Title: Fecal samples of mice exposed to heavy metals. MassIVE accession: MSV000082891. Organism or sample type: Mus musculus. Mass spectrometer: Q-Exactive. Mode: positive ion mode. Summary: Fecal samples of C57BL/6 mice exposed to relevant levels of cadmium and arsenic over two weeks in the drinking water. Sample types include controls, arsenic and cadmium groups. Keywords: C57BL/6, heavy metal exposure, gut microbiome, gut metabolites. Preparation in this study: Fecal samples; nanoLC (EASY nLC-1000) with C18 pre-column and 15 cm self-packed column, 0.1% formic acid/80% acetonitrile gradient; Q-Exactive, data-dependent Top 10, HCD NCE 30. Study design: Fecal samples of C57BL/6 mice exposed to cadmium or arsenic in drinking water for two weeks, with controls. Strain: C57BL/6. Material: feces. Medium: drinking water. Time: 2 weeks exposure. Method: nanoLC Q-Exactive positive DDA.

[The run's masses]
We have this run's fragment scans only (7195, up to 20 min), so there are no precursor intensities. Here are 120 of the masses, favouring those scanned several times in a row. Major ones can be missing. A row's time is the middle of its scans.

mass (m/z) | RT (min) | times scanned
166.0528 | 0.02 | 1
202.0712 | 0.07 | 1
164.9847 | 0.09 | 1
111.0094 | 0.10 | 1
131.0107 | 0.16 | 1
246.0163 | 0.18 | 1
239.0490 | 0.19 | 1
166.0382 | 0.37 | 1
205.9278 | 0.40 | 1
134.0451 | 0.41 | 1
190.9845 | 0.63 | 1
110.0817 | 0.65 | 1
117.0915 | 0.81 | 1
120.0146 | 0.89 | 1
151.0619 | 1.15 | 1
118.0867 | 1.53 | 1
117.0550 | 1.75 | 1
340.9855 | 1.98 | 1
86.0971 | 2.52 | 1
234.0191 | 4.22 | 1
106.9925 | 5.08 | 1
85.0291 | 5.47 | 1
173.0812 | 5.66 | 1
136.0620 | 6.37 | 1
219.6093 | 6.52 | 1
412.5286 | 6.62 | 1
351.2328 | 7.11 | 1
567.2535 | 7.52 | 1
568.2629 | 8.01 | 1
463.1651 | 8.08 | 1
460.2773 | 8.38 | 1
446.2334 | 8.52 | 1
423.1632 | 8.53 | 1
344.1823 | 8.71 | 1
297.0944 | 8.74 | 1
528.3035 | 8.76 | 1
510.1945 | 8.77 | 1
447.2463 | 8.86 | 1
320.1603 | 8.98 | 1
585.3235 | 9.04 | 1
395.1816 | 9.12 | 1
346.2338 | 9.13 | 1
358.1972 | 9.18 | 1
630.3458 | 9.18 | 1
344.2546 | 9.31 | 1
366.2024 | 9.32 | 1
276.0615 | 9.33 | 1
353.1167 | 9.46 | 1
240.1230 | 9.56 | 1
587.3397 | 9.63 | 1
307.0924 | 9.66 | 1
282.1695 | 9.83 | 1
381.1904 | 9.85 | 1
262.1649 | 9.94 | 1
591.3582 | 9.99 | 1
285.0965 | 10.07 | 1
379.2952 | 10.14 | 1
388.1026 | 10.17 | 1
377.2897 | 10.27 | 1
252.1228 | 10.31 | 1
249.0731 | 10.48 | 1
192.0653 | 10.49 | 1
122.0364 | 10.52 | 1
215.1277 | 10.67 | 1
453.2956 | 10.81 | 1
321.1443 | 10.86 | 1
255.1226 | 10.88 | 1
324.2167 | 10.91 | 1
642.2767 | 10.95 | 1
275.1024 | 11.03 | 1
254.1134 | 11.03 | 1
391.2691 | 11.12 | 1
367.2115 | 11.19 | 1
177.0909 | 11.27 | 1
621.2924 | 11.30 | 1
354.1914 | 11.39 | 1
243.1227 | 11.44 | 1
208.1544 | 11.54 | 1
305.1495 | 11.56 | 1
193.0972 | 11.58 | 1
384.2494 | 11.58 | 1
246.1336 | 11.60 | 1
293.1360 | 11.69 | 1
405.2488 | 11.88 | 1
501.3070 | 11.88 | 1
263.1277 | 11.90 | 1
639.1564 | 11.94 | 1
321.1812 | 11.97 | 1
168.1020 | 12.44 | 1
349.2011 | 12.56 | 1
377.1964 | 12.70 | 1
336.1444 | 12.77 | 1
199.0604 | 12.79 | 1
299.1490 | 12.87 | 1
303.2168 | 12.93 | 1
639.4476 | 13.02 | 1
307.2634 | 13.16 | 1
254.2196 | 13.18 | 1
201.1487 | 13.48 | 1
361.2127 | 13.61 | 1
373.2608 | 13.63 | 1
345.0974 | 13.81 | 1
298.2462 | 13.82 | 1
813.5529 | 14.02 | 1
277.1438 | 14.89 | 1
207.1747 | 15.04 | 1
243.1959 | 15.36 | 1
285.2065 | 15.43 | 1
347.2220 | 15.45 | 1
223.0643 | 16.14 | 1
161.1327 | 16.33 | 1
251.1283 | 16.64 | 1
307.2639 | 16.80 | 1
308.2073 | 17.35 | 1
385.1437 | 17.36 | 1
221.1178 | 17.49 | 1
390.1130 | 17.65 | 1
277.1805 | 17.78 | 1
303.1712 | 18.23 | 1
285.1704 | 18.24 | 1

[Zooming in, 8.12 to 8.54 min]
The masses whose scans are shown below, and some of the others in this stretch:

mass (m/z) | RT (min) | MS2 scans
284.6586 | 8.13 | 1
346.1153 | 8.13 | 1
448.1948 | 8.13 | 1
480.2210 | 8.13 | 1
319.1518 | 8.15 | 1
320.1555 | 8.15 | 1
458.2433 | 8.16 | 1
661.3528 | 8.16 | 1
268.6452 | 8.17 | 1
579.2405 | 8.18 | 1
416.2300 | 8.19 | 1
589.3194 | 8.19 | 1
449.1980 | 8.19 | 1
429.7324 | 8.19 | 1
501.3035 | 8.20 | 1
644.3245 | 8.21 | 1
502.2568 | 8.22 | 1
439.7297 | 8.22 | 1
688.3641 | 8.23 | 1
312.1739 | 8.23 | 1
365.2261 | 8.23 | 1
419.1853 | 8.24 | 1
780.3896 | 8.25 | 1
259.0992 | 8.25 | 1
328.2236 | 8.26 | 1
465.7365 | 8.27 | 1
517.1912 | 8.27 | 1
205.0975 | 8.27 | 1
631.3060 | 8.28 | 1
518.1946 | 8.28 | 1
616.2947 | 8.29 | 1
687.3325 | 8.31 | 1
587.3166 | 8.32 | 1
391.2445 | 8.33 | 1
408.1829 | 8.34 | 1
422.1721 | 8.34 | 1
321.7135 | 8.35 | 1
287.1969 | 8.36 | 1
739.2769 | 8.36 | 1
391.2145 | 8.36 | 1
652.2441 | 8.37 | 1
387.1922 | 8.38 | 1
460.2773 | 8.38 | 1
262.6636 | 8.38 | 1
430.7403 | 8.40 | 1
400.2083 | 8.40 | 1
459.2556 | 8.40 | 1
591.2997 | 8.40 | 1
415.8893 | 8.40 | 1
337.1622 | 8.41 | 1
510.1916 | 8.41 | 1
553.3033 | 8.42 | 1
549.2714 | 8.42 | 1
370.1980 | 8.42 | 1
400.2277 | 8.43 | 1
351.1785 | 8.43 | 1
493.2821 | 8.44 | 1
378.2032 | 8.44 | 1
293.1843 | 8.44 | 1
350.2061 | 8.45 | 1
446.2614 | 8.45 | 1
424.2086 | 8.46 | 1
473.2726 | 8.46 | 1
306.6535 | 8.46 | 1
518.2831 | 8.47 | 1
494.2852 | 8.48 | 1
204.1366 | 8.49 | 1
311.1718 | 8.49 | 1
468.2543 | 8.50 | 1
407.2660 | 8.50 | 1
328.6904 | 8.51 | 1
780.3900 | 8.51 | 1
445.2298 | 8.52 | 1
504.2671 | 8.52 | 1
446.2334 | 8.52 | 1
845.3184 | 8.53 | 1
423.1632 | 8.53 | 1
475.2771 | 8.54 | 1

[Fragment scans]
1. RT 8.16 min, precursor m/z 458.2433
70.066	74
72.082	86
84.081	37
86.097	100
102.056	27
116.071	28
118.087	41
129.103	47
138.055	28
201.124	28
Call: By mass alone: 118.087 C5H12NO2+, 116.071 C5H10NO2+, 102.056 C4H8NO2+, 86.097 C5H12N+, 84.081 C5H10N+, 72.082 C4H10N+, 70.066 C4H8N+. Commonly read as 86.097 (leucine or isoleucine immonium), 84.081 (lysine or pipecolate immonium), 70.066 (proline immonium), though other structures fit.

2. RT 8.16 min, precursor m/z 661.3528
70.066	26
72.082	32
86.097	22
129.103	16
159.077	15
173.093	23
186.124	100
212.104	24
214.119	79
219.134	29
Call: By mass alone: 173.093 C7H13N2O3+, 159.077 C6H11N2O3+, 86.097 C5H12N+, 72.082 C4H10N+, 70.066 C4H8N+. Commonly read as 86.097 (leucine or isoleucine immonium), 70.066 (proline immonium), though other structures fit.

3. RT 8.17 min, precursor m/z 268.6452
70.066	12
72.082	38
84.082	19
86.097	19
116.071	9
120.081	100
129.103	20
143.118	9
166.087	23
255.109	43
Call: No confident match or formula.

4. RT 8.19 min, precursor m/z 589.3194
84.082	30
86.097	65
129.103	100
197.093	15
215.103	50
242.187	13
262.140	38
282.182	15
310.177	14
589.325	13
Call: By mass alone: 86.097 C5H12N+, 84.082 C5H10N+. Commonly read as 86.097 (leucine or isoleucine immonium), 84.082 (lysine or pipecolate immonium), though other structures fit.

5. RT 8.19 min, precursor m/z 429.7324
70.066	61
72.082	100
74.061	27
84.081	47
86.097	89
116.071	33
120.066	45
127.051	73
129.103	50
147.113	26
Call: By mass alone: 147.113 C6H15N2O2+, 127.051 C5H7N2O2+, 120.066 C4H10NO3+, 116.071 C5H10NO2+, 86.097 C5H12N+, 84.081 C5H10N+, 74.061 C3H8NO+, 72.082 C4H10N+, 70.066 C4H8N+. Commonly read as 86.097 (leucine or isoleucine immonium), 84.081 (lysine or pipecolate immonium), 70.066 (proline immonium), though other structures fit.

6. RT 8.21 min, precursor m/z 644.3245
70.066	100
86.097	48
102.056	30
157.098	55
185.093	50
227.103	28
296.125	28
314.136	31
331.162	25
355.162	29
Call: Best ion formula, uncertain: C27H46N7O11+. This spectrum alone may not be enough to confirm it.
Fragment ions: m/z 70.066 C4H8N+; m/z 86.097 C5H12N+; m/z 102.056 C4H8NO2+; m/z 157.098 C7H13N2O2+; m/z 185.093 C8H13N2O3+; m/z 227.103 C10H15N2O4+

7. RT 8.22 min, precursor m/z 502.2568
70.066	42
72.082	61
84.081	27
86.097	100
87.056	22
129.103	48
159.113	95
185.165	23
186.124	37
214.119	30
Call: By mass alone: 87.056 C3H7N2O+, 86.097 C5H12N+, 84.081 C5H10N+, 72.082 C4H10N+, 70.066 C4H8N+. Commonly read as 86.097 (leucine or isoleucine immonium), 84.081 (lysine or pipecolate immonium), 70.066 (proline immonium), though other structures fit.

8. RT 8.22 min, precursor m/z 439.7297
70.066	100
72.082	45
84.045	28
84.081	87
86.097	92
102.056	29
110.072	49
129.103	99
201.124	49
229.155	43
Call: By mass alone: 102.056 C4H8NO2+, 86.097 C5H12N+, 84.081 C5H10N+, 84.045 C4H6NO+, 72.082 C4H10N+, 70.066 C4H8N+. Commonly read as 86.097 (leucine or isoleucine immonium), 84.081 (lysine or pipecolate immonium), 84.045 (glutamate or glutamine fragment), though other structures fit.

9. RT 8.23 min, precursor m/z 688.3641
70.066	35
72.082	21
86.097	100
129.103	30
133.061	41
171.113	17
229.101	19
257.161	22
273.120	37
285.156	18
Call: By mass alone: 86.097 C5H12N+, 72.082 C4H10N+, 70.066 C4H8N+. Commonly read as 86.097 (leucine or isoleucine immonium), 70.066 (proline immonium), though other structures fit.

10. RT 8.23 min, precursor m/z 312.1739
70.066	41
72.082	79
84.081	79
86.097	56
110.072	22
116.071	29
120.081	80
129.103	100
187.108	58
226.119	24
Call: By mass alone: 120.081 C8H10N+, 116.071 C5H10NO2+, 86.097 C5H12N+, 84.081 C5H10N+, 72.082 C4H10N+, 70.066 C4H8N+. Commonly read as 120.081 (phenylalanine immonium), 86.097 (leucine or isoleucine immonium), 84.081 (lysine or pipecolate immonium), though other structures fit. Candidate ion formulas, none certain: C15H26N3O2S+, score 0.17.

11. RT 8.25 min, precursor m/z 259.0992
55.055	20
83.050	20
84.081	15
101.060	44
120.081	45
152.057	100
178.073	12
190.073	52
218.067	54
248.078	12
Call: By mass alone: 120.081 C8H10N+, 83.050 C5H7O+, 55.055 C4H7+. Commonly read as 120.081 (phenylalanine immonium), though other structures fit.

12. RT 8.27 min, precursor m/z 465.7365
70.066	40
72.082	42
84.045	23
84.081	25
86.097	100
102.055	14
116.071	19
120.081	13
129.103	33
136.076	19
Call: By mass alone: 120.081 C8H10N+, 116.071 C5H10NO2+, 102.055 C4H8NO2+, 86.097 C5H12N+, 84.081 C5H10N+, 84.045 C4H6NO+, 72.082 C4H10N+, 70.066 C4H8N+. Commonly read as 86.097 (leucine or isoleucine immonium), 84.081 (lysine or pipecolate immonium), 84.045 (glutamate or glutamine fragment), though other structures fit.

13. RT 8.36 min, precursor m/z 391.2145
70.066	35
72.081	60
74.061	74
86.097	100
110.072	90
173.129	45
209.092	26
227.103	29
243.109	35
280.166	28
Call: By mass alone: 110.072 C5H8N3+, 86.097 C5H12N+, 74.061 C3H8NO+, 72.081 C4H10N+, 70.066 C4H8N+. Commonly read as 110.072 (histidine immonium), 86.097 (leucine or isoleucine immonium), 70.066 (proline immonium), though other structures fit.

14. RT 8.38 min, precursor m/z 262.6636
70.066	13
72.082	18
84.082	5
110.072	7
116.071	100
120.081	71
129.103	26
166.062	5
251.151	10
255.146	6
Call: No annotation.

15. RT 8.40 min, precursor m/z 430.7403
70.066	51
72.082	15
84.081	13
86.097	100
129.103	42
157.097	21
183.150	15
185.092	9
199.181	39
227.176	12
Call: By mass alone: 86.097 C5H12N+, 84.081 C5H10N+, 72.082 C4H10N+, 70.066 C4H8N+. Commonly read as 86.097 (leucine or isoleucine immonium), 70.066 (proline immonium), though other structures fit.

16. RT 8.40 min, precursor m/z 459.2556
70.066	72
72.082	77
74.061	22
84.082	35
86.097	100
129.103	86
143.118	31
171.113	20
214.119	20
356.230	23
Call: By mass alone: 86.097 C5H12N+, 84.082 C5H10N+, 74.061 C3H8NO+, 72.082 C4H10N+, 70.066 C4H8N+. Commonly read as 86.097 (leucine or isoleucine immonium), 84.082 (lysine or pipecolate immonium), 70.066 (proline immonium), though other structures fit.

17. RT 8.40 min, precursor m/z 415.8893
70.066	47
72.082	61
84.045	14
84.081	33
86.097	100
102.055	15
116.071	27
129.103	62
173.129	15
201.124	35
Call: By mass alone: 116.071 C5H10NO2+, 102.055 C4H8NO2+, 86.097 C5H12N+, 84.081 C5H10N+, 84.045 C4H6NO+, 72.082 C4H10N+, 70.066 C4H8N+. Commonly read as 86.097 (leucine or isoleucine immonium), 84.081 (lysine or pipecolate immonium), 70.066 (proline immonium), though other structures fit.

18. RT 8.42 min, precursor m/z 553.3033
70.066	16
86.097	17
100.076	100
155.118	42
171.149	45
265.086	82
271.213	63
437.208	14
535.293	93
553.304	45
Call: Losses from the precursor: H2O to 535.293. By mass alone: 86.097 C5H12N+, 70.066 C4H8N+. Commonly read as 86.097 (leucine or isoleucine immonium), 70.066 (proline immonium), though other structures fit. Candidate ion formulas, none certain: C30H41N4O6+, score 0.31.

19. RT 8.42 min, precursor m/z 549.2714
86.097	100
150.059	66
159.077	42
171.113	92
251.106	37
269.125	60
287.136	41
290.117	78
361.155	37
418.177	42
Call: By mass alone: 159.077 C6H11N2O3+, 86.097 C5H12N+. Commonly read as 86.097 (leucine or isoleucine immonium), though other structures fit.

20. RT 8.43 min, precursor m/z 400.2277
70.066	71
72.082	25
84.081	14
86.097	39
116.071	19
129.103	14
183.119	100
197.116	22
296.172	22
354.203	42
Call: By mass alone: 116.071 C5H10NO2+, 86.097 C5H12N+, 84.081 C5H10N+, 72.082 C4H10N+, 70.066 C4H8N+. Commonly read as 86.097 (leucine or isoleucine immonium), 70.066 (proline immonium), though other structures fit.

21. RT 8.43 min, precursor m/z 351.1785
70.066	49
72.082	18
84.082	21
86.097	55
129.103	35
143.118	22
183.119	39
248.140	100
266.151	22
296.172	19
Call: Best ion formula, uncertain: C14H27N2O8+. This spectrum alone may not be enough to confirm it.
Fragment ions: m/z 70.066 C4H8N+; m/z 72.082 C4H10N+; m/z 84.082 C5H10N+; m/z 86.097 C5H12N+; m/z 129.103 C6H13N2O+; m/z 143.118 C7H15N2O+; m/z 296.172 C12H26NO7+ (C2HNO lost)

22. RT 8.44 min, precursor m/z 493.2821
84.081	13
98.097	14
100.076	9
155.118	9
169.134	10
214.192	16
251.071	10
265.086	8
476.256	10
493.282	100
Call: Tentatively O=C1C2c3cc(ccc3OC2c2ccc(O)cc2)C2CC(O)=NCCCN1CCCCNCCCN2 or a related isomer (C28H36N4O4, [M+H]+).
Structure candidates for C28H36N4O4 [M+H]+, most likely first: O=C1C2c3cc(ccc3OC2c2ccc(O)cc2)C2CC(O)=NCCCN1CCCCNCCCN2 (0.33); O=C1CC2NCCCNCCCCN(CCCN1)C(=O)C=Cc1ccc(O)c(c1)Oc1ccc2cc1 (0.13); O=C1CC2NCCCNCCCCN(CCCN1)C(=O)C1c3c(cccc32)OC1c1ccc(O)cc1 (0.05); none of these (0.49)
Fragment ions: m/z 84.081 C5H10N+; m/z 98.097 C6H12N+; m/z 100.076 C5H10NO+; m/z 155.118 C8H15N2O+; m/z 169.134 C9H17N2O+; m/z 214.192 C11H24N3O+; m/z 251.071 C16H11O3+; m/z 265.086 C17H13O3+; m/z 476.256 C28H34N3O4+ (NH3 lost); m/z 493.282 precursor

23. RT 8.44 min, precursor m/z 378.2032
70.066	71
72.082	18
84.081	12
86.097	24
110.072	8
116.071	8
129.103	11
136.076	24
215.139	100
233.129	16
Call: Tentatively Tyr-Pro-Val, CC(C)C(NC(=O)C1CCCN1C(=O)C(N)Cc1ccc(O)cc1)C(=O)O or a related isomer (C19H27N3O5, [M+H]+).
Fragment ions: m/z 70.066 C4H8N+; m/z 72.082 C4H10N+; m/z 84.081 C5H10N+; m/z 86.097 C5H12N+; m/z 110.072 C5H8N3+; m/z 116.071 C5H10NO2+; m/z 129.103 C6H13N2O+; m/z 136.076 C8H10NO+; m/z 215.139 C10H19N2O3+; m/z 233.129 C13H17N2O2+

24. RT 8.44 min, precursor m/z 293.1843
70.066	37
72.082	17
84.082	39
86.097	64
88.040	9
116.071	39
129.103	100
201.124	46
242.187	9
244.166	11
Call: By mass alone: 116.071 C5H10NO2+, 88.040 C3H6NO2+, 86.097 C5H12N+, 84.082 C5H10N+, 72.082 C4H10N+, 70.066 C4H8N+. Commonly read as 86.097 (leucine or isoleucine immonium), 84.082 (lysine or pipecolate immonium), 70.066 (proline immonium), though other structures fit.

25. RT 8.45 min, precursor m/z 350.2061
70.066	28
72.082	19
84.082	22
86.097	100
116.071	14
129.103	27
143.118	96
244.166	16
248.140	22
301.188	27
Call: C18H28N3O4+; most likely C18H27N3O4 as [M+H]+. No structure assigned. A better scan would help confirm this.
Structure candidates for C18H27N3O4 [M+H]+, most likely first: CC(=O)NCCCNCCCCNC(=O)C=Cc1ccc(O)c(O)c1 (in silico) (0.10); none of these (0.90)
Fragment ions: m/z 70.066 C4H8N+; m/z 72.082 C4H10N+; m/z 84.082 C5H10N+; m/z 86.097 C5H12N+; m/z 116.071 C5H10NO2+; m/z 129.103 C6H13N2O+; m/z 143.118 C7H15N2O+; m/z 244.166 C11H22N3O3+; m/z 248.140 C13H18N3O2+

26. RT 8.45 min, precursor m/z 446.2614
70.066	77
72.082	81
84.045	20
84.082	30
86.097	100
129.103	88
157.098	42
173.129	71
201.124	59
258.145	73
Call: C19H36N5O7+; most likely C19H35N5O7 as [M+H]+. No structure assigned. A better scan would help confirm this.
Fragment ions: m/z 70.066 C4H8N+; m/z 72.082 C4H10N+; m/z 84.045 C4H6NO+; m/z 84.082 C5H10N+; m/z 86.097 C5H12N+; m/z 129.103 C6H13N2O+; m/z 157.098 C7H13N2O2+; m/z 173.129 C8H17N2O2+; m/z 201.124 C9H17N2O3+; m/z 258.145 C11H20N3O4+

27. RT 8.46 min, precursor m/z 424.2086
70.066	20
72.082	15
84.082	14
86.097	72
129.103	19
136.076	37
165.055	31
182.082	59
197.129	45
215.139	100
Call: Tentatively Glu-Leu-Tyr, CC(C)CC(NC(=O)C(N)CCC(=O)O)C(=O)NC(Cc1ccc(O)cc1)C(=O)O or a related isomer (C20H29N3O7, [M+H]+). Likely class: Polypeptides.
Structure candidates for C20H29N3O7 [M+H]+, most likely first: Glu-Leu-Tyr, CC(C)CC(NC(=O)C(N)CCC(=O)O)C(=O)NC(Cc1ccc(O)cc1)C(=O)O (0.07); Leu-Glu-Tyr, CC(C)CC(N)C(=O)NC(CCC(=O)O)C(=O)NC(Cc1ccc(O)cc1)C(=O)O (0.05); Glu-Ile-Tyr, CCC(C)C(NC(=O)C(N)CCC(=O)O)C(=O)NC(Cc1ccc(O)cc1)C(=O)O (0.04); Ile-Glu-Tyr, CCC(C)C(N)C(=O)NC(CCC(=O)O)C(=O)NC(Cc1ccc(O)cc1)C(=O)O (0.03); none of these (0.81)
Fragment ions: m/z 70.066 C4H8N+; m/z 72.082 C4H10N+; m/z 84.082 C5H10N+; m/z 86.097 C5H12N+; m/z 129.103 C6H13N2O+; m/z 136.076 C8H10NO+; m/z 165.055 C9H9O3+; m/z 182.082 C9H12NO3+; m/z 197.129 C10H17N2O2+; m/z 215.139 C10H19N2O3+

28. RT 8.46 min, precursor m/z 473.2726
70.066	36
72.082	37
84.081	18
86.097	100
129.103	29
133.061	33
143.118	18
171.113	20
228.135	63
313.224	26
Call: Best ion formula, uncertain: C20H37N6O7+. Another ion of the same compound would help confirm this.
Fragment ions: m/z 70.066 C4H8N+; m/z 72.082 C4H10N+; m/z 84.081 C5H10N+; m/z 86.097 C5H12N+; m/z 129.103 C6H13N2O+; m/z 133.061 C4H9N2O3+; m/z 143.118 C7H15N2O+; m/z 171.113 C8H15N2O2+; m/z 228.135 C10H18N3O3+; m/z 313.224 C15H29N4O3+

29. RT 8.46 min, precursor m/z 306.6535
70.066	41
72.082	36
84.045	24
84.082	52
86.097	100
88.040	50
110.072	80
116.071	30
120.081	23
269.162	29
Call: By mass alone: 88.040 C3H6NO2+, 86.097 C5H12N+, 84.082 C5H10N+, 84.045 C4H6NO+, 72.082 C4H10N+, 70.066 C4H8N+. Commonly read as 86.097 (leucine or isoleucine immonium), 84.082 (lysine or pipecolate immonium), 84.045 (glutamate or glutamine fragment), though other structures fit.

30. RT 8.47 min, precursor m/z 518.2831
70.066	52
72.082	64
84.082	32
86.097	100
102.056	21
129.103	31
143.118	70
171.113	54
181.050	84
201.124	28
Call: C22H40N5O9+; most likely C22H39N5O9 as [M+H]+. No structure assigned. A better scan would help confirm this.
Fragment ions: m/z 70.066 C4H8N+; m/z 72.082 C4H10N+; m/z 84.082 C5H10N+; m/z 86.097 C5H12N+; m/z 102.056 C4H8NO2+; m/z 129.103 C6H13N2O+; m/z 143.118 C7H15N2O+; m/z 171.113 C8H15N2O2+; m/z 181.050 C9H9O4+; m/z 201.124 C9H17N2O3+

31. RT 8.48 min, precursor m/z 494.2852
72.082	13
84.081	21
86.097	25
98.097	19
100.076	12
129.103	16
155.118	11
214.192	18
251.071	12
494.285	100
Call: C28H37N4O4+; most likely C28H36N4O4 as [M+H]+. No structure assigned. The selected precursor is its M+1 isotope peak.

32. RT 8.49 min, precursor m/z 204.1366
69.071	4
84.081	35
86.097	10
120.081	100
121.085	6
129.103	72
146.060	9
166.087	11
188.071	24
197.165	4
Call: By mass alone: 86.097 C5H12N+, 84.081 C5H10N+. Commonly read as 84.081 (lysine or pipecolate immonium), though other structures fit.

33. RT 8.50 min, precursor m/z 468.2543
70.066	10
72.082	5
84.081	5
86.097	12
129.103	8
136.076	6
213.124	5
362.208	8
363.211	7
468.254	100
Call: By mass alone: 86.097 C5H12N+, 84.081 C5H10N+, 72.082 C4H10N+, 70.066 C4H8N+. Commonly read as 86.097 (leucine or isoleucine immonium), 84.081 (lysine or pipecolate immonium), 70.066 (proline immonium), though other structures fit. Candidate ion formulas, none certain: C23H38N3O5S+, score 0.26.

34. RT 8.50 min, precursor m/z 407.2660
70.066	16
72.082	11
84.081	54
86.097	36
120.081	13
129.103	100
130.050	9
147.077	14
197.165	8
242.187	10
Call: C21H35N4O4+; most likely C21H34N4O4 as [M+H]+. No structure assigned. Likely class: Polypeptides.
Structure candidates for C21H34N4O4 [M+H]+, most likely first: Lys-Leu-Phe, CC(C)CC(NC(=O)C(N)CCCCN)C(=O)NC(Cc1ccccc1)C(=O)O (0.17); Lys-Ile-Phe, CCC(C)C(NC(=O)C(N)CCCCN)C(=O)NC(Cc1ccccc1)C(=O)O (0.12); Leu-Lys-Phe, CC(C)CC(N)C(=O)NC(CCCCN)C(=O)NC(Cc1ccccc1)C(=O)O (0.05); none of these (0.66)
Fragment ions: m/z 70.066 C4H8N+; m/z 72.082 C4H10N+; m/z 84.081 C5H10N+; m/z 86.097 C5H12N+; m/z 120.081 C8H10N+; m/z 129.103 C6H13N2O+; m/z 130.050 C5H8NO3+; m/z 147.077 C5H11N2O3+; m/z 197.165 C11H21N2O+; m/z 242.187 C12H24N3O2+

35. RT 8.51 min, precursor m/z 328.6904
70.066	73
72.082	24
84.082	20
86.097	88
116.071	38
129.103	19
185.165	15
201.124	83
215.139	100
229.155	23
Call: By mass alone: 116.071 C5H10NO2+, 86.097 C5H12N+, 84.082 C5H10N+, 72.082 C4H10N+, 70.066 C4H8N+. Commonly read as 86.097 (leucine or isoleucine immonium), 84.082 (lysine or pipecolate immonium), 70.066 (proline immonium), though other structures fit.

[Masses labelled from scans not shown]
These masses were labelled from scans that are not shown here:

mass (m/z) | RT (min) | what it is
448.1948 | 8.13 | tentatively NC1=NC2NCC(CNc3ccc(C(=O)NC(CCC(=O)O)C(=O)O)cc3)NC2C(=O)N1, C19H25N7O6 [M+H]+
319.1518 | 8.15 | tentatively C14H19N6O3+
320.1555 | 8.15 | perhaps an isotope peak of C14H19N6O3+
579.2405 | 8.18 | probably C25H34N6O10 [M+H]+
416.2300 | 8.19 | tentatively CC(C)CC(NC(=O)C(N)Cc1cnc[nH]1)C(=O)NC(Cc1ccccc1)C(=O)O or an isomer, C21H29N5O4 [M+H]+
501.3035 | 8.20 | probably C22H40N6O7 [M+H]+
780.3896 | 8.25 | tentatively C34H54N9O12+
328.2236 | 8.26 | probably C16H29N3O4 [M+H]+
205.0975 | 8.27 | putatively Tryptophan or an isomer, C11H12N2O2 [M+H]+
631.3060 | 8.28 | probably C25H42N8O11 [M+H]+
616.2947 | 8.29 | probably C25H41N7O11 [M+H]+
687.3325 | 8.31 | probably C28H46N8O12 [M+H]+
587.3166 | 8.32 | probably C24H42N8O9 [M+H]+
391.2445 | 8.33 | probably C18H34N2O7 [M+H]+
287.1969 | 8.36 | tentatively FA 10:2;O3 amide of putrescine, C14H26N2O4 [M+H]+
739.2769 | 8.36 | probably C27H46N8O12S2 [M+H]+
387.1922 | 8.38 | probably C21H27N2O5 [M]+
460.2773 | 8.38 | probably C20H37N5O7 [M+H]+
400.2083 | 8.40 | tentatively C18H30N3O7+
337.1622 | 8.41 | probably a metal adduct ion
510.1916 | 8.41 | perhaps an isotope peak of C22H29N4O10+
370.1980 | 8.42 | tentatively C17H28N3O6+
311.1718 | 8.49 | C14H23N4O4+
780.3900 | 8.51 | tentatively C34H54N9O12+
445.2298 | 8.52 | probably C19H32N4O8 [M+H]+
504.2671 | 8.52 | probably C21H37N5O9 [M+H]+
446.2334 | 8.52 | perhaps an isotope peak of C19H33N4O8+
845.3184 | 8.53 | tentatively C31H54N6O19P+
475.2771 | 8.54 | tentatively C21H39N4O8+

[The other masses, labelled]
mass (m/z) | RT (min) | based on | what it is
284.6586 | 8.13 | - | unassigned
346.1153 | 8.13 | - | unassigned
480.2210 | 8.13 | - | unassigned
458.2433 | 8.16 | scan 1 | unassigned
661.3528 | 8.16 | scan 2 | unassigned
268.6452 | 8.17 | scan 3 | unassigned
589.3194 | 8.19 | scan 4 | unassigned
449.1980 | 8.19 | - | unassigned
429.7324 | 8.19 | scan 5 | unassigned
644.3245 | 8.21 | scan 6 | tentatively C27H46N7O11+
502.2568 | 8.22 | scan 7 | unassigned
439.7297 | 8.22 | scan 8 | unassigned
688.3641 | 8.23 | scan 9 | unassigned
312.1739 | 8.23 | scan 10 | unassigned
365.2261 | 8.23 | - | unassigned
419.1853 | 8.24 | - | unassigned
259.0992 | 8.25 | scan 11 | unassigned
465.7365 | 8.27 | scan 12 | unassigned
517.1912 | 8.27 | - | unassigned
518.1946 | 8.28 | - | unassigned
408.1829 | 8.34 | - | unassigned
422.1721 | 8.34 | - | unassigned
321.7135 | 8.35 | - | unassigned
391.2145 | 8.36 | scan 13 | unassigned
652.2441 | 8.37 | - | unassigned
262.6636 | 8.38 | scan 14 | unassigned
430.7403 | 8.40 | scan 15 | unassigned
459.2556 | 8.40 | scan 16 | unassigned
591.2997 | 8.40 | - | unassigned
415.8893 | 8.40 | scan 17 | unassigned
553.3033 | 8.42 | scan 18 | unassigned
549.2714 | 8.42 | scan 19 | unassigned
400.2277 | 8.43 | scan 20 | unassigned
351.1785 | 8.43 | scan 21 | tentatively C14H27N2O8+
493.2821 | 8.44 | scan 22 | tentatively O=C1C2c3cc(ccc3OC2c2ccc(O)cc2)C2CC(O)=NCCCN1CCCCNCCCN2 or an isomer, C28H36N4O4 [M+H]+
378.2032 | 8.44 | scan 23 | tentatively Tyr-Pro-Val or an isomer, C19H27N3O5 [M+H]+
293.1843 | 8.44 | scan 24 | unassigned
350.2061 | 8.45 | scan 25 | probably C18H27N3O4 [M+H]+
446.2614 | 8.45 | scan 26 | probably C19H35N5O7 [M+H]+
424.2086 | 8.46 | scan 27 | tentatively Glu-Leu-Tyr or an isomer, C20H29N3O7 [M+H]+
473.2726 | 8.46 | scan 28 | tentatively C20H37N6O7+
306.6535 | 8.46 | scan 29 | unassigned
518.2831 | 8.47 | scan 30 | probably C22H39N5O9 [M+H]+
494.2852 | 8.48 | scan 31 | perhaps an isotope peak of C28H37N4O4+
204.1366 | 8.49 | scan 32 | unassigned
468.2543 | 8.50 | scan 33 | unassigned
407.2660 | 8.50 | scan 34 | probably C21H34N4O4 [M+H]+
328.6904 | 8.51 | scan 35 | unassigned
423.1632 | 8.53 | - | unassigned